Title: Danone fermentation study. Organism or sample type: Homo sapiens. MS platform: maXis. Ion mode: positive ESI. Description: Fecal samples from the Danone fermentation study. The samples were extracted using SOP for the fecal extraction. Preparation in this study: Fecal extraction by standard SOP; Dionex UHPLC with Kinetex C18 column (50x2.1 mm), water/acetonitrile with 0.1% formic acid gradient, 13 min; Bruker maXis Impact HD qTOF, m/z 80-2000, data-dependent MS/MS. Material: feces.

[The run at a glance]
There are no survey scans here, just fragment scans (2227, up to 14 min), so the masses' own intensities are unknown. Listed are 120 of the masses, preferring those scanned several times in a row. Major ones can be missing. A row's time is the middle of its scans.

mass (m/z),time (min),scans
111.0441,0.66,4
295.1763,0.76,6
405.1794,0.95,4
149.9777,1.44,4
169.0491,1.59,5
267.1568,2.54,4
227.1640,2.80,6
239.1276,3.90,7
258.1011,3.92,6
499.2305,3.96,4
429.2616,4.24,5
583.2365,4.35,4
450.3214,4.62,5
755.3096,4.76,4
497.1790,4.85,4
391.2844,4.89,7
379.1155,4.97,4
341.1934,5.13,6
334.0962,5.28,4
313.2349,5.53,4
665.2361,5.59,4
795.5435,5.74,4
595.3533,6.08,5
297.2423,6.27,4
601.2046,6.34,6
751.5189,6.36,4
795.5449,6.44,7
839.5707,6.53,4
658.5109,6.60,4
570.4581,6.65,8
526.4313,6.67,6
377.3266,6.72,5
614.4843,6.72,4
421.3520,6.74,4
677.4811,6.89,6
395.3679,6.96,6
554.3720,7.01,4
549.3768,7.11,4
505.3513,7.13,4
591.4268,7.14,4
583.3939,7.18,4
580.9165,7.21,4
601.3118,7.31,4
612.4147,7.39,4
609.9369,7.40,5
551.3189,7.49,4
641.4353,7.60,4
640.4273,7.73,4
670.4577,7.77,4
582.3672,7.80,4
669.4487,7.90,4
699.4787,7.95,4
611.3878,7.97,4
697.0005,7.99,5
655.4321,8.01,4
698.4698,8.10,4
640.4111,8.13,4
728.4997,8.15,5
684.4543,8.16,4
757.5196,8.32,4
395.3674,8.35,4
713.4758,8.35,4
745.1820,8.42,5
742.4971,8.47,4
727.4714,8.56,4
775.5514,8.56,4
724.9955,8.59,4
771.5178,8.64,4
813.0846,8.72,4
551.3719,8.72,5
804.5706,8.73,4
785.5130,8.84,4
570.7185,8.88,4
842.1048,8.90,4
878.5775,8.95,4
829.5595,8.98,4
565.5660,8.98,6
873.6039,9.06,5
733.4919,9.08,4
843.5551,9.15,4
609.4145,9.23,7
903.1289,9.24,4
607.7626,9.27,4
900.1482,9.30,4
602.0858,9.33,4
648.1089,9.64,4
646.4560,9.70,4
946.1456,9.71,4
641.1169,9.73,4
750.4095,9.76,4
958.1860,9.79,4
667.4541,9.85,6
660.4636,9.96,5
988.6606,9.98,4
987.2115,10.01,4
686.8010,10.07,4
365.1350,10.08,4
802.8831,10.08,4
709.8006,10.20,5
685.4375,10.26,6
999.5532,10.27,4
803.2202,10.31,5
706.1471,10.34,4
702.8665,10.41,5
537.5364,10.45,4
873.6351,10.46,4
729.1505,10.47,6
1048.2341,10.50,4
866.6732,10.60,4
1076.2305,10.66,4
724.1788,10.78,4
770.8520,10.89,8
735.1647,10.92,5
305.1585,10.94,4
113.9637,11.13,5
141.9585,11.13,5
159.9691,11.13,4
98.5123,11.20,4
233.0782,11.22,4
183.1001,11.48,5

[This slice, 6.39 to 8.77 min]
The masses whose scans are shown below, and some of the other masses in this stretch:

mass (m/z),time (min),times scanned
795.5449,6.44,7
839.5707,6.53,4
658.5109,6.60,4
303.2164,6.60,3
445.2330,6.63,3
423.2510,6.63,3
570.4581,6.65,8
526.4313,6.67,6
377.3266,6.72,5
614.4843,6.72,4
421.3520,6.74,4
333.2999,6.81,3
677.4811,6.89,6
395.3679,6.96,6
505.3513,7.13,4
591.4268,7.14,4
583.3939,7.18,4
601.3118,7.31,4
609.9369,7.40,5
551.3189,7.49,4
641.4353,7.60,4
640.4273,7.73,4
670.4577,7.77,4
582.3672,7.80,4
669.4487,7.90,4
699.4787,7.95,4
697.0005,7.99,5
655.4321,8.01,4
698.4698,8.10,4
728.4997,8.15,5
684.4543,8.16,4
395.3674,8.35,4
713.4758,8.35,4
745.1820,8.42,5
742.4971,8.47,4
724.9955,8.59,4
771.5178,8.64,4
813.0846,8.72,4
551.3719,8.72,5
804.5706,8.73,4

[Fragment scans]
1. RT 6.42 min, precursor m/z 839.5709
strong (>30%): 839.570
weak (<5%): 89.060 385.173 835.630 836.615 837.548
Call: Best ion formula, uncertain: C41H84NaO15+. Another ion of the same compound would help confirm this.

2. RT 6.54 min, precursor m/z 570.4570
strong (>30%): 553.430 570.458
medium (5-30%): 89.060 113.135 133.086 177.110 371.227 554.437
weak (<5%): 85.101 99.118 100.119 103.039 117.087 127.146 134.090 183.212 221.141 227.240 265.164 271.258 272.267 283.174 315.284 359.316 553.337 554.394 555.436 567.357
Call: C29H64NO9+; most likely C29H60O9 as [M+NH4]+. No structure assigned.
Peak formulas, by exact mass: m/z 85.101 C6H13+; m/z 89.060 C4H9O2+; m/z 133.086 C6H13O3+; m/z 265.164 C12H25O6+; m/z 283.174 C12H27O7+; m/z 371.227 C16H35O9+; m/z 553.430 C29H61O9+ (NH3 lost); m/z 570.458 C29H64NO9+ (precursor)
Possible structures for C29H60O9 [M+NH4]+ (probability): CCCCCCCCCCCCCOCCOCCOCCOCCOCCOCCOCCOCCO 0.33; CC(C)CCCCCCCCCCOCCOCCOCCOCCOCCOCCOCCOCCO 0.07; not listed 0.60

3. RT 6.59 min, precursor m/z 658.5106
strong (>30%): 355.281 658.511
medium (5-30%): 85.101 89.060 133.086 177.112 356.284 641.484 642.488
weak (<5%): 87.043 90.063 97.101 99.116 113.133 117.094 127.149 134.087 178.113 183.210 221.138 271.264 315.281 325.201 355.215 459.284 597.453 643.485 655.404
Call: The ion is C33H72NO11+.
Peak formulas, by exact mass: m/z 85.101 C6H13+; m/z 87.043 C4H7O2+; m/z 89.060 C4H9O2+; m/z 97.101 C7H13+; m/z 99.116 C7H15+; m/z 113.133 C8H17+; m/z 127.149 C9H19+; m/z 133.086 C6H13O3+; m/z 177.112 C8H17O4+; m/z 183.210 C13H27+; m/z 221.138 C10H21O5+; m/z 271.264 C17H35O2+; m/z 641.484 C33H69O11+ (NH3 lost); m/z 658.511 C33H72NO11+ (precursor)

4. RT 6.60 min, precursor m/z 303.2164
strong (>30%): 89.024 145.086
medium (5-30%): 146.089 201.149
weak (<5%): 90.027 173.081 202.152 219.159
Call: [M+H]+ of C16H30O5, probably dibutyl 2-butoxybutanedioate, CCCCOC(=O)CC(OCCCC)C(=O)OCCCC.
Peak formulas, by exact mass: m/z 89.024 C3H5O3+; m/z 145.086 C7H13O3+; m/z 201.149 C11H21O3+
Possible structures for C16H30O5 [M+H]+ (probability): dibutyl 2-butoxybutanedioate, CCCCOC(=O)CC(OCCCC)C(=O)OCCCC 0.72; bis(2-methylpropyl) 2-(2-methylpropoxy)butanedioate, CC(C)COC(=O)CC(OCC(C)C)C(=O)OCC(C)C 0.03; not listed 0.25

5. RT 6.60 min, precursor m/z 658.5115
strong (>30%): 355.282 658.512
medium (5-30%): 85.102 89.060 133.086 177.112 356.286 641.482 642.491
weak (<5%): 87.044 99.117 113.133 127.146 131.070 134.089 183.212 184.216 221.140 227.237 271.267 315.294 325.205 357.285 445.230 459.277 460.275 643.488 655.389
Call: The ion is C33H72NO11+.
Peak formulas, by exact mass: m/z 85.102 C6H13+; m/z 87.044 C4H7O2+; m/z 89.060 C4H9O2+; m/z 99.117 C7H15+; m/z 133.086 C6H13O3+; m/z 177.112 C8H17O4+; m/z 459.277 C20H43O11+; m/z 641.482 C33H69O11+ (NH3 lost); m/z 658.512 C33H72NO11+ (precursor)

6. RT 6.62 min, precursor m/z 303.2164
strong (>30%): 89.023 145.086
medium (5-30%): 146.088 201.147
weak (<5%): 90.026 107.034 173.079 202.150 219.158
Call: [M+H]+ of C16H30O5, probably dibutyl 2-butoxybutanedioate, CCCCOC(=O)CC(OCCCC)C(=O)OCCCC.
Peak formulas, by exact mass: m/z 89.023 C3H5O3+; m/z 107.034 C3H7O4+; m/z 145.086 C7H13O3+; m/z 201.147 C11H21O3+
Possible structures for C16H30O5 [M+H]+ (probability): dibutyl 2-butoxybutanedioate, CCCCOC(=O)CC(OCCCC)C(=O)OCCCC 0.72; bis(2-methylpropyl) 2-(2-methylpropoxy)butanedioate, CC(C)COC(=O)CC(OCC(C)C)C(=O)OCC(C)C 0.03; not listed 0.25

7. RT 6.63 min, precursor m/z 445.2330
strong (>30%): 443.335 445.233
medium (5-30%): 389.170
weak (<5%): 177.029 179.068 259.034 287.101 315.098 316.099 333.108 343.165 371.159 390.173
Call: Best ion formula, uncertain: C20H39NaO7P+.

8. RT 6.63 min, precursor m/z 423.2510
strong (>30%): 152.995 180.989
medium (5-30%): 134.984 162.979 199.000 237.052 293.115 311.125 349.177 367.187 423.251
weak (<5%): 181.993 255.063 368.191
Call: [M+H]+ of C20H39O7P, probably dibutyl 2-dibutoxyphosphorylbutanedioate, CCCCOC(=O)CC(C(=O)OCCCC)P(=O)(OCCCC)OCCCC.
Peak formulas, by exact mass: m/z 134.984 C3H4O4P+; m/z 152.995 C3H6O5P+; m/z 162.979 C4H4O5P+; m/z 180.989 C4H6O6P+; m/z 199.000 C4H8O7P+; m/z 237.052 C8H14O6P+; m/z 293.115 C12H22O6P+; m/z 311.125 C12H24O7P+; m/z 349.177 C16H30O6P+ (C4H10O lost); m/z 367.187 C16H32O7P+ (C4H8 lost); m/z 423.251 C20H40O7P+ (precursor)
Possible structures for C20H39O7P [M+H]+ (probability): dibutyl 2-dibutoxyphosphorylbutanedioate, CCCCOC(=O)CC(C(=O)OCCCC)P(=O)(OCCCC)OCCCC 0.76; not listed 0.24

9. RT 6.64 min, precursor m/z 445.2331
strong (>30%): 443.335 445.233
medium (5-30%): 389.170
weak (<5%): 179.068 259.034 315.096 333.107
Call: Comes out with scan 8, and the two masses fit one molecule, C20H39O7P, as [M+H]+ there and [M+Na]+ here. So this ion is probably C20H39NaO7P+.

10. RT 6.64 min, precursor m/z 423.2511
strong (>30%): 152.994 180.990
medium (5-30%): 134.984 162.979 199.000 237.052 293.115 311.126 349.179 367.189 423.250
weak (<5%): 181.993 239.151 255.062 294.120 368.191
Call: [M+H]+ of C20H39O7P, probably dibutyl 2-dibutoxyphosphorylbutanedioate, CCCCOC(=O)CC(C(=O)OCCCC)P(=O)(OCCCC)OCCCC.
Peak formulas, by exact mass: m/z 134.984 C3H4O4P+; m/z 152.994 C3H6O5P+; m/z 162.979 C4H4O5P+; m/z 180.990 C4H6O6P+; m/z 199.000 C4H8O7P+; m/z 237.052 C8H14O6P+; m/z 293.115 C12H22O6P+; m/z 311.126 C12H24O7P+; m/z 349.179 C16H30O6P+ (C4H10O lost); m/z 367.189 C16H32O7P+ (C4H8 lost); m/z 423.250 C20H40O7P+ (precursor)
Possible structures for C20H39O7P [M+H]+ (probability): dibutyl 2-dibutoxyphosphorylbutanedioate, CCCCOC(=O)CC(C(=O)OCCCC)P(=O)(OCCCC)OCCCC 0.76; not listed 0.24

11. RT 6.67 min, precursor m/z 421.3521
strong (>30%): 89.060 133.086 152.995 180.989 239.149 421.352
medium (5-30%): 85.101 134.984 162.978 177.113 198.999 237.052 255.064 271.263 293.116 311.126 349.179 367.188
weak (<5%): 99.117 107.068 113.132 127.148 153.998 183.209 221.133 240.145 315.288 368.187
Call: C23H49O6+; most likely C23H48O6 as [M+H]+. No structure assigned. Some main peaks are unassigned, so the spectrum may be mixed.

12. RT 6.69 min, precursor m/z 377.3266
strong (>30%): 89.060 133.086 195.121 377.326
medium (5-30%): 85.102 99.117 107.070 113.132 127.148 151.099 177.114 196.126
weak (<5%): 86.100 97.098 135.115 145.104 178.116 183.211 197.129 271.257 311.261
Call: Best ion formula, uncertain: C21H45O5+. Another ion of the same compound would help confirm this.

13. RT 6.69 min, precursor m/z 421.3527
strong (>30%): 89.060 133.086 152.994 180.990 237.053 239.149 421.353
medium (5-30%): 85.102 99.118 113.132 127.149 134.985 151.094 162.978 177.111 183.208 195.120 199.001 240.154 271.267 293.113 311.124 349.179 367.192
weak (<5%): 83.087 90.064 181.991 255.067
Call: C23H49O6+; most likely C23H48O6 as [M+H]+. No structure assigned.

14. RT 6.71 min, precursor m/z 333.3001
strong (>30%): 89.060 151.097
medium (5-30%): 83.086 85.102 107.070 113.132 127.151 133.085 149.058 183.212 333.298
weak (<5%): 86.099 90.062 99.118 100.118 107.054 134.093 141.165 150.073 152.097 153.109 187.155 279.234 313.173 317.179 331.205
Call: C19H41O4+; most likely C19H40O4 as [M+H]+. No structure assigned. Class: Organooxygen compounds. A better scan would help confirm this.
Peak formulas, by exact mass: m/z 83.086 C6H11+; m/z 107.070 C4H11O3+; m/z 113.132 C8H17+; m/z 151.097 C6H15O4+; m/z 333.298 C19H41O4+ (precursor)
Possible structures for C19H40O4 [M+H]+ (probability): 2-[2-(2-tridecoxyethoxy)ethoxy]ethanol, CCCCCCCCCCCCCOCCOCCOCCO 0.41; 2-[2-[2-(11-methyldodecoxy)ethoxy]ethoxy]ethanol, CC(C)CCCCCCCCCCOCCOCCOCCO 0.04; not listed 0.55

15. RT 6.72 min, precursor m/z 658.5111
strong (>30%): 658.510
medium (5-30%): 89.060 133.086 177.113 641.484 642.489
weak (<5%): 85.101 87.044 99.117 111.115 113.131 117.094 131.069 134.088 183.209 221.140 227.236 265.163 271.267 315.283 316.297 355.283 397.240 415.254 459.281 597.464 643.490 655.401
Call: Tentatively C13-Alcohol-10-ethoxylate, CCCCCCCCCCCCCOCCOCCOCCOCCOCCOCCOCCOCCOCCOCCO or a related isomer (C33H68O11, [M+NH4]+). Class: Organooxygen compounds.
Peak formulas, by exact mass: m/z 85.101 C6H13+; m/z 87.044 C4H7O2+; m/z 89.060 C4H9O2+; m/z 99.117 C7H15+; m/z 133.086 C6H13O3+; m/z 177.113 C8H17O4+; m/z 227.236 C15H31O+; m/z 265.163 C12H25O6+; m/z 355.283 C21H39O4+; m/z 415.254 C18H39O10+; m/z 459.281 C20H43O11+; m/z 641.484 C33H69O11+ (NH3 lost); m/z 658.510 C33H72NO11+ (precursor)
Possible structures for C33H68O11 [M+NH4]+ (probability): C13-Alcohol-10-ethoxylate, CCCCCCCCCCCCCOCCOCCOCCOCCOCCOCCOCCOCCOCCOCCO 0.40; CC(C)CCCCCCCCCCOCCOCCOCCOCCOCCOCCOCCOCCOCCOCCO 0.07; not listed 0.53

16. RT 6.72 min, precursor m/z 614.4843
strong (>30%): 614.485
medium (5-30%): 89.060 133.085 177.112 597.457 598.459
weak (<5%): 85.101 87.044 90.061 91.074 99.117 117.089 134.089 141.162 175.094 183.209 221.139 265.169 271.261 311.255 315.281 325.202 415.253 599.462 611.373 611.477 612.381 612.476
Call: Tentatively CCCCCCCCCCCCCOCCOCCOCCOCCOCCOCCOCCOCCOCCO or a related isomer (C31H64O10, [M+NH4]+). Class: Organooxygen compounds.
Peak formulas, by exact mass: m/z 85.101 C6H13+; m/z 87.044 C4H7O2+; m/z 89.060 C4H9O2+; m/z 99.117 C7H15+; m/z 133.085 C6H13O3+; m/z 177.112 C8H17O4+; m/z 221.139 C10H21O5+; m/z 271.261 C17H35O2+; m/z 325.202 C18H29O5+; m/z 415.253 C18H39O10+; m/z 597.457 C31H65O10+ (NH3 lost); m/z 614.485 C31H68NO10+ (precursor)
Possible structures for C31H64O10 [M+NH4]+ (probability): CCCCCCCCCCCCCOCCOCCOCCOCCOCCOCCOCCOCCOCCO 0.37; CC(C)CCCCCCCCCCOCCOCCOCCOCCOCCOCCOCCOCCOCCO 0.06; CCCCCCCCCCC(C)COCCOCCOCCOCCOCCOCCOCCOCCOCCO 0.04; not listed 0.53

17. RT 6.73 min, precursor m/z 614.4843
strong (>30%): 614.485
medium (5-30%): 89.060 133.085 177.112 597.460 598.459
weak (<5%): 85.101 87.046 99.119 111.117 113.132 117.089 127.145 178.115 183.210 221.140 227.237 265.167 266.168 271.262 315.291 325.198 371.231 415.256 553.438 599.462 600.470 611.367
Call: Tentatively CCCCCCCCCCCCCOCCOCCOCCOCCOCCOCCOCCOCCOCCO or a related isomer (C31H64O10, [M+NH4]+).
Peak formulas, by exact mass: m/z 85.101 C6H13+; m/z 89.060 C4H9O2+; m/z 113.132 C8H17+; m/z 133.085 C6H13O3+; m/z 177.112 C8H17O4+; m/z 183.210 C13H27+; m/z 227.237 C15H31O+; m/z 271.262 C17H35O2+; m/z 415.256 C18H39O10+; m/z 597.460 C31H65O10+ (NH3 lost); m/z 614.485 C31H68NO10+ (precursor)
Possible structures for C31H64O10 [M+NH4]+ (probability): CCCCCCCCCCCCCOCCOCCOCCOCCOCCOCCOCCOCCOCCO 0.37; CC(C)CCCCCCCCCCOCCOCCOCCOCCOCCOCCOCCOCCOCCO 0.06; CCCCCCCCCCC(C)COCCOCCOCCOCCOCCOCCOCCOCCOCCO 0.04; not listed 0.53

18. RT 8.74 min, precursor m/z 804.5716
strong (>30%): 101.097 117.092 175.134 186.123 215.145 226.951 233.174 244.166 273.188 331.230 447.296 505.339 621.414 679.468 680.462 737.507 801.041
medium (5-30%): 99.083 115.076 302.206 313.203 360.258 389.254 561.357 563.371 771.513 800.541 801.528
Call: Low-mass fragments fit 117.092 C6H13O2+, 101.097 C6H13O+.

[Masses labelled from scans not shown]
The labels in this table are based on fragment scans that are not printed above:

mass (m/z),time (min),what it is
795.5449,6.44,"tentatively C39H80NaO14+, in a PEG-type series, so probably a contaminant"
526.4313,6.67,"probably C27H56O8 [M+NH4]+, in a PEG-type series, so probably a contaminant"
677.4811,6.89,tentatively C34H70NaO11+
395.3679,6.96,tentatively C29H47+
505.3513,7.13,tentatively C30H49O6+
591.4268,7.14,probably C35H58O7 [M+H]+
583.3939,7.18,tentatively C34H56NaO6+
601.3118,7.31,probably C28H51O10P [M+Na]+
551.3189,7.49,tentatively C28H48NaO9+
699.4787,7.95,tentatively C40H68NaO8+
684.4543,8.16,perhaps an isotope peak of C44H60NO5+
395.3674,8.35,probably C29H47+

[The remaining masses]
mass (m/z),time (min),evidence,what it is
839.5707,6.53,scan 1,"tentatively C41H84NaO15+, in a PEG-type series, so probably a contaminant"
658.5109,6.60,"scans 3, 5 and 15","tentatively C13-Alcohol-10-ethoxylate or an isomer, C33H68O11 [M+NH4]+, usually a lab contaminant"
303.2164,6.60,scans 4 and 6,"likely dibutyl 2-butoxybutanedioate, C16H30O5 [M+H]+, usually a lab contaminant"
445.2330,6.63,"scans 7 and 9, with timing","probably [M+Na]+ of the molecule that gives 423.2510 (likely dibutyl 2-dibutoxyphosphorylbutanedioate), usually a lab contaminant"
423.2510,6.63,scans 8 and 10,"likely dibutyl 2-dibutoxyphosphorylbutanedioate, C20H39O7P [M+H]+, usually a lab contaminant"
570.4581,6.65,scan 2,"probably C29H60O9 [M+NH4]+, in a PEG-type series, so probably a contaminant"
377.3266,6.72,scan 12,"tentatively C21H45O5+, in a PEG-type series, so probably a contaminant"
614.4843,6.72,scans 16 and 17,"tentatively CCCCCCCCCCCCCOCCOCCOCCOCCOCCOCCOCCOCCOCCO or an isomer, C31H64O10 [M+NH4]+, usually a lab contaminant"
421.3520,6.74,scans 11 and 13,"probably C23H48O6 [M+H]+ (the spectrum may be mixed), in a PEG-type series, so probably a contaminant"
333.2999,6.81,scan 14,"probably C19H40O4 [M+H]+, in a PEG-type series, so probably a contaminant"
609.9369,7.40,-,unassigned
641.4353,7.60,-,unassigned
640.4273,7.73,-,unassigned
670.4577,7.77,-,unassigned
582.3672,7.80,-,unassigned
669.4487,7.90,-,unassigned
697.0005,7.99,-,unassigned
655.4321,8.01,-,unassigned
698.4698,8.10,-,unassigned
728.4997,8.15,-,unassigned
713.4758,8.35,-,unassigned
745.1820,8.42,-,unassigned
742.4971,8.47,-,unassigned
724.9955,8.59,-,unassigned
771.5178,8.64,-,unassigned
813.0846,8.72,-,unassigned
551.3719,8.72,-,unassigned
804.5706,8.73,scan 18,unassigned

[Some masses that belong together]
- At 6.63 min, 2 masses probably come from one molecule, likely dibutyl 2-dibutoxyphosphorylbutanedioate (C20H39O7P), usually a lab contaminant: 423.2510 [M+H]+ and 445.2330 [M+Na]+.